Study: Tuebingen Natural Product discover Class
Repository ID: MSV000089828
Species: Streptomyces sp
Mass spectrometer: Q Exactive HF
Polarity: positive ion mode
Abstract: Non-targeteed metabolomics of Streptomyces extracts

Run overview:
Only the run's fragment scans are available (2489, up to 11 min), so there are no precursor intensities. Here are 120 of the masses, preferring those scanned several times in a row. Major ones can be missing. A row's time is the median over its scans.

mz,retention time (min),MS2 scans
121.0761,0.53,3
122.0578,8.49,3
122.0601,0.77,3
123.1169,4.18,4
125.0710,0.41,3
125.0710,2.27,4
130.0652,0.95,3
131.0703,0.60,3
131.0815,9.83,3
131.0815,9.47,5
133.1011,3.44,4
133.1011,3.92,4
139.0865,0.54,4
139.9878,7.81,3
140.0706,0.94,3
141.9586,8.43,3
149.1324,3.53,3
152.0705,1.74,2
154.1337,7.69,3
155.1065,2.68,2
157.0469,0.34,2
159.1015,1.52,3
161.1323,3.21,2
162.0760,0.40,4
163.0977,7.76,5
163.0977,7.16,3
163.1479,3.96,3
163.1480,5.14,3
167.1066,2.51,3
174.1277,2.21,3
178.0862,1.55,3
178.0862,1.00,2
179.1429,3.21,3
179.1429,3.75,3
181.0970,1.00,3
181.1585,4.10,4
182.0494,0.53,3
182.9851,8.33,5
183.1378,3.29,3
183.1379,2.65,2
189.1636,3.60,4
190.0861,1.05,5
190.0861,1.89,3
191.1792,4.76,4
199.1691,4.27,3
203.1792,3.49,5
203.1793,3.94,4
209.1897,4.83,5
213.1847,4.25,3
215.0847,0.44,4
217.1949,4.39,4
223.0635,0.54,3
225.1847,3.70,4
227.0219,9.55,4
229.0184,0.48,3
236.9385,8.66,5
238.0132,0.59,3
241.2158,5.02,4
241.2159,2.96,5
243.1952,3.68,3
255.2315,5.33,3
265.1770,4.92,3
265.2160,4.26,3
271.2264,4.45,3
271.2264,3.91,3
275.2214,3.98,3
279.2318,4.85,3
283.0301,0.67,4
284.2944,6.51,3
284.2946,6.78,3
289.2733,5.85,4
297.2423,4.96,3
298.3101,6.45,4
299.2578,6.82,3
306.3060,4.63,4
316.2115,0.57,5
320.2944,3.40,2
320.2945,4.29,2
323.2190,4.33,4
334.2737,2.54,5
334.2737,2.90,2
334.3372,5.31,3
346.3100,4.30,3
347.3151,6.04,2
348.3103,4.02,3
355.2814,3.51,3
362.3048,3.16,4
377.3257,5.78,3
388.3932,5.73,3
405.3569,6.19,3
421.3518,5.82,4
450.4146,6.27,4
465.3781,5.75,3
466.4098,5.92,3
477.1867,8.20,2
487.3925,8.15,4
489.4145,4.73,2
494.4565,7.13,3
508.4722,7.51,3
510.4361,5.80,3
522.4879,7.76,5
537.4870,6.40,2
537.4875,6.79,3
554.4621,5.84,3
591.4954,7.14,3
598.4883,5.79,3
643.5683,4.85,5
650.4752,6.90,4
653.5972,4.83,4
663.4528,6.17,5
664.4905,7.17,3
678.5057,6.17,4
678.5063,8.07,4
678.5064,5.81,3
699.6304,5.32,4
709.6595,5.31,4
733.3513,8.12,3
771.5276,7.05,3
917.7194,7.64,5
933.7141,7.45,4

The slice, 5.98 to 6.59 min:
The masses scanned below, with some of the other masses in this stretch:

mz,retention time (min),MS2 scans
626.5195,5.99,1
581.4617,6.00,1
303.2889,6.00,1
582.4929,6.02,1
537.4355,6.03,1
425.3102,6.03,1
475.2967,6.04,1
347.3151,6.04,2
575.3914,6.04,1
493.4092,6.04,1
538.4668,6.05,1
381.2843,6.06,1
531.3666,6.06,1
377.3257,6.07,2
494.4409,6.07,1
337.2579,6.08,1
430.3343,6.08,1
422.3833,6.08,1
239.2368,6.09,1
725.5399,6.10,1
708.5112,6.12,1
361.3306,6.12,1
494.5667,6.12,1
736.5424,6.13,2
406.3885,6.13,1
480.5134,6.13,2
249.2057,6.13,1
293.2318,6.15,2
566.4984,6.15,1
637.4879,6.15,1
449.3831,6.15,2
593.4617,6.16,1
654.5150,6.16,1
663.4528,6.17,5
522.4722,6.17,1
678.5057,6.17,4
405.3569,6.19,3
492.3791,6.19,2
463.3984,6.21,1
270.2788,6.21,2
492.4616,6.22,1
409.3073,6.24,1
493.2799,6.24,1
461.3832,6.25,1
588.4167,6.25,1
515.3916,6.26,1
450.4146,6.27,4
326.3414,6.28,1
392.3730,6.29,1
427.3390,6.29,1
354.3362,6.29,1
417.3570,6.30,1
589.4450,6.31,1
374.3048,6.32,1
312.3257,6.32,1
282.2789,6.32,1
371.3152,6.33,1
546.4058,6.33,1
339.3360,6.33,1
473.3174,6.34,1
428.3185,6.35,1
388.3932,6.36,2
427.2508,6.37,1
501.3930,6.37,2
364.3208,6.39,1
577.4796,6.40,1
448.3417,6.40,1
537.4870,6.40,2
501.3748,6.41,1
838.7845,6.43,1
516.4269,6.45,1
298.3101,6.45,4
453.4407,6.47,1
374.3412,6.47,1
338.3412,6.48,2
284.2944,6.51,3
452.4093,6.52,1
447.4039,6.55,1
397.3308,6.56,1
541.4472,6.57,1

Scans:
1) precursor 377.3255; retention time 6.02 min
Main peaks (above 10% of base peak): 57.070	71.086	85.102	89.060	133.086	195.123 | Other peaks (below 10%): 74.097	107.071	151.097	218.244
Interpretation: [M+H]+ of C21H44O5; a weak lead is 2-[2-[2-(2-tridecoxyethoxy)ethoxy]ethoxy]ethanol, CCCCCCCCCCCCCOCCOCCOCCOCCO or something close to it. Class: Organooxygen compounds.

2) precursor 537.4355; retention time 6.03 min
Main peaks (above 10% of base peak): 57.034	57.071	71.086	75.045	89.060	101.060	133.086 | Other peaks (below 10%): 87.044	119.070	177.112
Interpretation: The ion is C29H61O8+.

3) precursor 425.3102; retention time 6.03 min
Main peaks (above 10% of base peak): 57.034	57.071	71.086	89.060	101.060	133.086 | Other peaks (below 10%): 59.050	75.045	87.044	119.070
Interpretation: Likely formula C21H44O8 ([M+H]+, ion C21H45O8+). Class: Glycerolipids.
Candidates for C21H44O8 [M+H]+, with the chance of each:
CCCCCCCCOCC(O)COCCOCCOCCOCCOCCO (in silico) (9%)
CCCCC(CC)COCC(O)COCCOCCOCCOCCOCCO (in silico) (4%)
none of these (87%)

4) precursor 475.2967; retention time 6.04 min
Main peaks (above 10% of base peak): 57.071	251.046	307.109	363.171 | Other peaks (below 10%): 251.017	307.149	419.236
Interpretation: Tentatively bis(2,4-ditert-butylphenyl) hydrogen phosphate, CC(C)(C)c1ccc(OP(=O)(O)Oc2ccc(C(C)(C)C)cc2C(C)(C)C)c(C(C)(C)C)c1 (C28H43O4P, [M+H]+).

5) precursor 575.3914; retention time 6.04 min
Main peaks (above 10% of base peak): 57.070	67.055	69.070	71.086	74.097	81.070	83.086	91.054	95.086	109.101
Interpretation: Likely formula C29H60O8 ([M+K]+, ion C29H60KO8+). This ion alone may not settle the call.

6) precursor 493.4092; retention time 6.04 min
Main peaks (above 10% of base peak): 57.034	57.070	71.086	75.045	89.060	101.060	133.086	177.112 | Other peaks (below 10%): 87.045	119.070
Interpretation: Best ion formula, uncertain: C27H57O7+.

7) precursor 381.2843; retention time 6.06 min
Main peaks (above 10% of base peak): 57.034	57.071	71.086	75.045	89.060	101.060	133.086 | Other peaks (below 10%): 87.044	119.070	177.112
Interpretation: Likely formula C19H40O7 ([M+H]+, ion C19H41O7+). Class: Glycerolipids.
Candidates for C19H40O7 [M+H]+, with the chance of each:
CCCCC(CC)COCC(O)COCCOCCOCCOCCO (in silico) (14%)
CCCCCCCCOCC(O)COCCOCCOCCOCCO (in silico) (5%)
none of these (81%)

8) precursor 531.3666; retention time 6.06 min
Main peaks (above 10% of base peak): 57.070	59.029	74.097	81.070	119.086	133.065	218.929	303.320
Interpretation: Best ion formula, uncertain: C27H56KO7+. This ion alone may not settle the call.

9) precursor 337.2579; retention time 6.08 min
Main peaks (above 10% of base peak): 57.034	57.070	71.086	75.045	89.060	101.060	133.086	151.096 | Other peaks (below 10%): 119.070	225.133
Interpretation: Likely formula C17H36O6 ([M+H]+, ion C17H37O6+). Class: Glycerolipids.
Candidates for C17H36O6 [M+H]+, with the chance of each:
CCCCC(CC)COCC(O)COCCOCCOCCO (in silico) (12%)
CCCCCCCCOCC(O)COCCOCCOCCO (in silico) (6%)
none of these (82%)

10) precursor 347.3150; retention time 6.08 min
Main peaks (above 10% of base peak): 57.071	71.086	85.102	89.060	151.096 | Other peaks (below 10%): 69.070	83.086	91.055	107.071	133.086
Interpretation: [M+H]+ of C20H42O4; probably 2-[2-(2-tetradecoxyethoxy)ethoxy]ethanol, CCCCCCCCCCCCCCOCCOCCOCCO or a near isomer. Class: Organooxygen compounds.

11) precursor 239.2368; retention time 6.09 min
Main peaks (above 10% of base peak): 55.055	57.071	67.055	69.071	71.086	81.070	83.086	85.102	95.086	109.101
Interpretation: The ion is C16H31O+. Class: Fatty Acyls.

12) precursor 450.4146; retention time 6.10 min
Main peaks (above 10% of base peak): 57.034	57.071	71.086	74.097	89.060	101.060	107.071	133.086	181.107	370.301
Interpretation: Best ion formula, uncertain: C25H56NO5+.

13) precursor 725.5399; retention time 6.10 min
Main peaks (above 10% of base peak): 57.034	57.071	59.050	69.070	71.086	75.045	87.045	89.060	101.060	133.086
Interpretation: Best ion formula, uncertain: C38H77O12+.

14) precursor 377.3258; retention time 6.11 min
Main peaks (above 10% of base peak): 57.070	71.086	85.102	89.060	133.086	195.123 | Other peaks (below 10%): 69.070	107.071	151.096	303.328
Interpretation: [M+H]+ of C21H44O5; a weak lead is 2-[2-[2-(2-tridecoxyethoxy)ethoxy]ethoxy]ethanol, CCCCCCCCCCCCCOCCOCCOCCOCCO or something close to it.

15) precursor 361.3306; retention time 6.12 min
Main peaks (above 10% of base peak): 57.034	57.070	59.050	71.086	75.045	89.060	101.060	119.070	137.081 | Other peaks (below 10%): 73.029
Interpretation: The ion is C21H45O4+. May be an in-source fragment.

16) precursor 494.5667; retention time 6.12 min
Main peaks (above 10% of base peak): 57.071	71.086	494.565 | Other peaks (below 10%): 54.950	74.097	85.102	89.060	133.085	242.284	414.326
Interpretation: Small ions: 89.060 C4H9O2+, 85.102 C6H13+, 74.097 C4H12N+, 71.086 C5H11+. Possible markers: 89.060 (polyethylene glycol unit).

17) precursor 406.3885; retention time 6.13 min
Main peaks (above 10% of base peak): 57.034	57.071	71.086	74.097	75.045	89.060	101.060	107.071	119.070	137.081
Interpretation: Best ion formula, uncertain: C23H52NO4+.

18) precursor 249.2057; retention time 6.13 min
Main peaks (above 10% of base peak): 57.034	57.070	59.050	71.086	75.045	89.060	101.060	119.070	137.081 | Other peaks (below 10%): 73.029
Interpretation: Likely formula C13H28O4 ([M+H]+, ion C13H29O4+). Class: Glycerolipids.
Candidates for C13H28O4 [M+H]+, with the chance of each:
3-(2-octoxyethoxy)propane-1,2-diol, CCCCCCCCOCCOCC(O)CO (18%)
CCCCCCCCOCC(O)COCCO (in silico) (9%)
none of these (73%)

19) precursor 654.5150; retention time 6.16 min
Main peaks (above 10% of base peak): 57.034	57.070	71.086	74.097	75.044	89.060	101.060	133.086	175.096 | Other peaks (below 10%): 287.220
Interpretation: The ion is C34H72NO10+.

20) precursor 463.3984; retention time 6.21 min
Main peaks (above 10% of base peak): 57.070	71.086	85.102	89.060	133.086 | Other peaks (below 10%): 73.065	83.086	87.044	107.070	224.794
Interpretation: [M+H]+ of C26H54O6; a weak lead is CCCCCCCCCCCCOCCOCCOCCOCCOCCOCCCC or something close to it.
Candidates for C26H54O6 [M+H]+, with the chance of each:
CCCCCCCCCCCCOCCOCCOCCOCCOCCOCCCC (45%)
2-[2-[2-[2-(2-hexadecoxyethoxy)ethoxy]ethoxy]ethoxy]ethanol, CCCCCCCCCCCCCCCCOCCOCCOCCOCCOCCO (15%)
CCCCCCCCCCOCCOCCOCCOCCOCCOCCCCCC (4%)
none of these (36%)

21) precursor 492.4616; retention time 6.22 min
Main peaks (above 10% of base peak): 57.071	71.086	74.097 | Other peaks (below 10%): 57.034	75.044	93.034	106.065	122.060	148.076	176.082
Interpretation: Small ions: 93.034 C6H5O+, 74.097 C4H12N+, 71.086 C5H11+.

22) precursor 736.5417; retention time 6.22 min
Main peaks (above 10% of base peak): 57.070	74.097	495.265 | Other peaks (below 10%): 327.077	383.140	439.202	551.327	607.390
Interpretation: Small ions: 74.097 C4H12N+, 57.070 C4H9+.

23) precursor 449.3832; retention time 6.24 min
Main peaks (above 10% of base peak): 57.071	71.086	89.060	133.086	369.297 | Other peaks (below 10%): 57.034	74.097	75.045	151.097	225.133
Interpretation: Best ion formula, uncertain: C25H53O6+. This ion alone may not settle the call.

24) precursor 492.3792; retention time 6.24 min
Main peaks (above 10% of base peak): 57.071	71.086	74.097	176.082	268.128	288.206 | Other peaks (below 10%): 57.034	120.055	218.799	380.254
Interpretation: Small ions: 74.097 C4H12N+, 71.086 C5H11+.

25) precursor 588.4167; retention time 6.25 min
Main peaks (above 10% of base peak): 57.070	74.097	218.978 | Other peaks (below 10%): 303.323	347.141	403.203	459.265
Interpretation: Small ions: 74.097 C4H12N+, 57.070 C4H9+.

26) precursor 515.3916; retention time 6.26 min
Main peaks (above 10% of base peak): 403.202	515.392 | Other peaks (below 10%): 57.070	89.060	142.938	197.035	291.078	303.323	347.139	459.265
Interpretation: Best ion formula, uncertain: C27H56NaO7+. This ion alone may not settle the call.

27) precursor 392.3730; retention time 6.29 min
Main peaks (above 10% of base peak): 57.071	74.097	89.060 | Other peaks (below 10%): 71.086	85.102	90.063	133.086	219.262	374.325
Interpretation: Best ion formula, uncertain: C22H50NO4+.

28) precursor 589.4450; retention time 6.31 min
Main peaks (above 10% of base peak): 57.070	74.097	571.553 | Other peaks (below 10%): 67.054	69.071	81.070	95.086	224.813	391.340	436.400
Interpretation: Small ions: 74.097 C4H12N+, 57.070 C4H9+.

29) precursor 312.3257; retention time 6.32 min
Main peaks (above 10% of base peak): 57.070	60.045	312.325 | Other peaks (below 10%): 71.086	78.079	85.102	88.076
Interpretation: [M+H]+ of C20H41NO; a weak lead is N-octadecylacetamide, CCCCCCCCCCCCCCCCCCNC(C)=O or something close to it.

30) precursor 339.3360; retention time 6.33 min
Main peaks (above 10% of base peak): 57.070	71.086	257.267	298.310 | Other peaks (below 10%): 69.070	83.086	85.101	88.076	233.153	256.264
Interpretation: Small ions: 85.101 C6H13+, 71.086 C5H11+.

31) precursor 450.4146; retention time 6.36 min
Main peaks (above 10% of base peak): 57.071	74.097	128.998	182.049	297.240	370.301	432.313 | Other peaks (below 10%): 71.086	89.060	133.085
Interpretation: Best ion formula, uncertain: C25H56NO5+. This scan alone may not settle the call.

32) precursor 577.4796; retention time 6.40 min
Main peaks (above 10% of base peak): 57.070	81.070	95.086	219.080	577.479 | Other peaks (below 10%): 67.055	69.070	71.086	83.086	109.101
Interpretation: Small ions: 95.086 C7H11+, 83.086 C6H11+, 81.070 C6H9+, 71.086 C5H11+, 69.070 C5H9+.

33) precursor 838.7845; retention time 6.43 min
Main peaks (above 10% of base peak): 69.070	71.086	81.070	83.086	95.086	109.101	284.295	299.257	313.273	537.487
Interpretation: The ion is C52H104NO6+. Class: Glycerolipids.

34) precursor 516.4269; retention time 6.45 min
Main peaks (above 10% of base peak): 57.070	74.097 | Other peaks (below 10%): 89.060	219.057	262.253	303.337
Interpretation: Ranked ion formulas (unconfirmed): C29H58NO6+ 0.18. Small ions: 74.097 C4H12N+.

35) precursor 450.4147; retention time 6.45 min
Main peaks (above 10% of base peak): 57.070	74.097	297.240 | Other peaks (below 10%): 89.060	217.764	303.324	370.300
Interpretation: Small ions: 74.097 C4H12N+, 57.070 C4H9+.

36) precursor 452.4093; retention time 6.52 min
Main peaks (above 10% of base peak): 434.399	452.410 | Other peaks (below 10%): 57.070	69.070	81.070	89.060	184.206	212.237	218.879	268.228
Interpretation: The ion is C28H54NO3+.

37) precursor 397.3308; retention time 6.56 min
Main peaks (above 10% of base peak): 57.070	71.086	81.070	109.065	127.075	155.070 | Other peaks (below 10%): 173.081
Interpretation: Likely formula C24H44O4 ([M+H]+, ion C24H45O4+).
Candidates for C24H44O4 [M+H]+, with the chance of each:
bis(2-ethylhexyl) cyclohexane-1,2-dicarboxylate, CCCCC(CC)COC(=O)C1CCCCC1C(=O)OCC(CC)CCCC (17%)
bis(6-methylheptyl) cyclohexane-1,2-dicarboxylate, CC(C)CCCCCOC(=O)C1CCCCC1C(=O)OCCCCCC(C)C (13%)
bis(2-ethylhexyl) 2-methyl-5-methylidenehexanedioate, C=C(CCC(C)C(=O)OCC(CC)CCCC)C(=O)OCC(CC)CCCC (3%)
none of these (67%)

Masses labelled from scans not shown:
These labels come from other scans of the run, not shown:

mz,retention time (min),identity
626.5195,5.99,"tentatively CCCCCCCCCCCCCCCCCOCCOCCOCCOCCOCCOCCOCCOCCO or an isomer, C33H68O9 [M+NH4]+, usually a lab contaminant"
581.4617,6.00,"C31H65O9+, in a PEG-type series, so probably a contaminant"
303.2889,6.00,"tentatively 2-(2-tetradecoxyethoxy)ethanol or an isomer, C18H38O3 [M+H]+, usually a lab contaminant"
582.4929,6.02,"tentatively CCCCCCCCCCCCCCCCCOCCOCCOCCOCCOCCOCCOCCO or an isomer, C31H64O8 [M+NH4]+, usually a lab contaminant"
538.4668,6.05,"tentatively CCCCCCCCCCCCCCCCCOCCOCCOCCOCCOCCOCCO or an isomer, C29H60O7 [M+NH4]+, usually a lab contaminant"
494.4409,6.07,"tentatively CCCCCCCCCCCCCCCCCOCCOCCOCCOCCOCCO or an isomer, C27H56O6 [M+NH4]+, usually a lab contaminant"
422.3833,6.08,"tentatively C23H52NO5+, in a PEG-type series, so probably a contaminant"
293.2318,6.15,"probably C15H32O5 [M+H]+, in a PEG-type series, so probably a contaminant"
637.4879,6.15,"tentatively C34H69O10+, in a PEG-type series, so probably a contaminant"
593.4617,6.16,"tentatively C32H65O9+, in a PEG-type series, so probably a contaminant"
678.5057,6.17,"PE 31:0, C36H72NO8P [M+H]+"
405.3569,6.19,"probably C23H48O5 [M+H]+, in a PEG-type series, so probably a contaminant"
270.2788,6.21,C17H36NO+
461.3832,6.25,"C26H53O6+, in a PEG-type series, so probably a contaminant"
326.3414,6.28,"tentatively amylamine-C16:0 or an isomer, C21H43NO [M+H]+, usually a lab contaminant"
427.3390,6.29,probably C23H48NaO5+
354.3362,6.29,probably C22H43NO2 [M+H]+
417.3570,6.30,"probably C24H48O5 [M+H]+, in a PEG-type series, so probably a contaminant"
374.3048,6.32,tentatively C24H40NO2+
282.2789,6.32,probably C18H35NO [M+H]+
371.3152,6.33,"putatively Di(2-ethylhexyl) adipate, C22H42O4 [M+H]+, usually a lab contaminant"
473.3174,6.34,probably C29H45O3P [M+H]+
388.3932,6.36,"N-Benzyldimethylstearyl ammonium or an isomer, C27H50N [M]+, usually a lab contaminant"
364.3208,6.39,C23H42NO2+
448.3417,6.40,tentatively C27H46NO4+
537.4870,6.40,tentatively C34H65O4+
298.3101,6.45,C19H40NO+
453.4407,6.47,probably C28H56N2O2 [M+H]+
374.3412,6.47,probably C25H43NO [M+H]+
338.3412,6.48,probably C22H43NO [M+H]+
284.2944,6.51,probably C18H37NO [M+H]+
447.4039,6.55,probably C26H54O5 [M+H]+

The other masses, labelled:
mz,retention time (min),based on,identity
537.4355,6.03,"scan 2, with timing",probably [M+H]+ of the molecule that gives 575.3914 (C29H60O8)
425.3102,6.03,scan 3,"probably C21H44O8 [M+H]+, in a PEG-type series, so probably a contaminant"
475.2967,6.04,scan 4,"tentatively bis(2,4-ditert-butylphenyl) hydrogen phosphate, C28H43O4P [M+H]+, usually a lab contaminant"
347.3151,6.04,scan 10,"likely 2-[2-(2-tetradecoxyethoxy)ethoxy]ethanol or an isomer, C20H42O4 [M+H]+, usually a lab contaminant"
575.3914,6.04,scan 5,probably C29H60O8 [M+K]+
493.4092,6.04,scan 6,"tentatively C27H57O7+, in a PEG-type series, so probably a contaminant"
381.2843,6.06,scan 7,"probably C19H40O7 [M+H]+, in a PEG-type series, so probably a contaminant"
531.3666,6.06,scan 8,tentatively C27H56KO7+
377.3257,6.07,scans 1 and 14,"tentatively 2-[2-[2-(2-tridecoxyethoxy)ethoxy]ethoxy]ethanol or an isomer, C21H44O5 [M+H]+, usually a lab contaminant"
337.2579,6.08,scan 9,"probably C17H36O6 [M+H]+, in a PEG-type series, so probably a contaminant"
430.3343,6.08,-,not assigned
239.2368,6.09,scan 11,C16H31O+
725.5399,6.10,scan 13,tentatively C38H77O12+
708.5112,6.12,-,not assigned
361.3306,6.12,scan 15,"C21H45O4+, in a PEG-type series, so probably a contaminant"
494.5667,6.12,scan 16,not assigned
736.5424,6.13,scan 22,not assigned
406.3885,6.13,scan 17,"tentatively C23H52NO4+, in a PEG-type series, so probably a contaminant"
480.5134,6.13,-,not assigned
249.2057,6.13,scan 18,"probably C13H28O4 [M+H]+, in a PEG-type series, so probably a contaminant"
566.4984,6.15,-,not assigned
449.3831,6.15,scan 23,"tentatively C25H53O6+, in a PEG-type series, so probably a contaminant"
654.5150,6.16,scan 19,C34H72NO10+
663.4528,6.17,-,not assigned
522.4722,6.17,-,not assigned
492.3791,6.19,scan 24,not assigned
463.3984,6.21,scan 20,"tentatively CCCCCCCCCCCCOCCOCCOCCOCCOCCOCCCC or an isomer, C26H54O6 [M+H]+, usually a lab contaminant"
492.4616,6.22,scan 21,not assigned
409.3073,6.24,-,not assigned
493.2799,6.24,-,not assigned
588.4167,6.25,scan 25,not assigned
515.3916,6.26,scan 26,tentatively C27H56NaO7+
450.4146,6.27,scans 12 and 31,"tentatively C25H56NO5+, in a PEG-type series, so probably a contaminant"
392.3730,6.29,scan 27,tentatively C22H50NO4+
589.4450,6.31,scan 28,not assigned
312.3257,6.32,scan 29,"tentatively N-octadecylacetamide or an isomer, C20H41NO [M+H]+"
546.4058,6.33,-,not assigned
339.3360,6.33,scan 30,not assigned
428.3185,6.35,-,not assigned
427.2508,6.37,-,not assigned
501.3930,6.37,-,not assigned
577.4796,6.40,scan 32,not assigned
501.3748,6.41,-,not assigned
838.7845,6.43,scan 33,C52H104NO6+
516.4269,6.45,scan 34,not assigned
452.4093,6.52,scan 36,C28H54NO3+
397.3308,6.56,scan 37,probably C24H44O4 [M+H]+
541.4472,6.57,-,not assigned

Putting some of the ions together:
- At 6.04 min, 2 masses probably come from one molecule, C29H60O8: 575.3914 [M+K]+ and 537.4355 [M+H]+.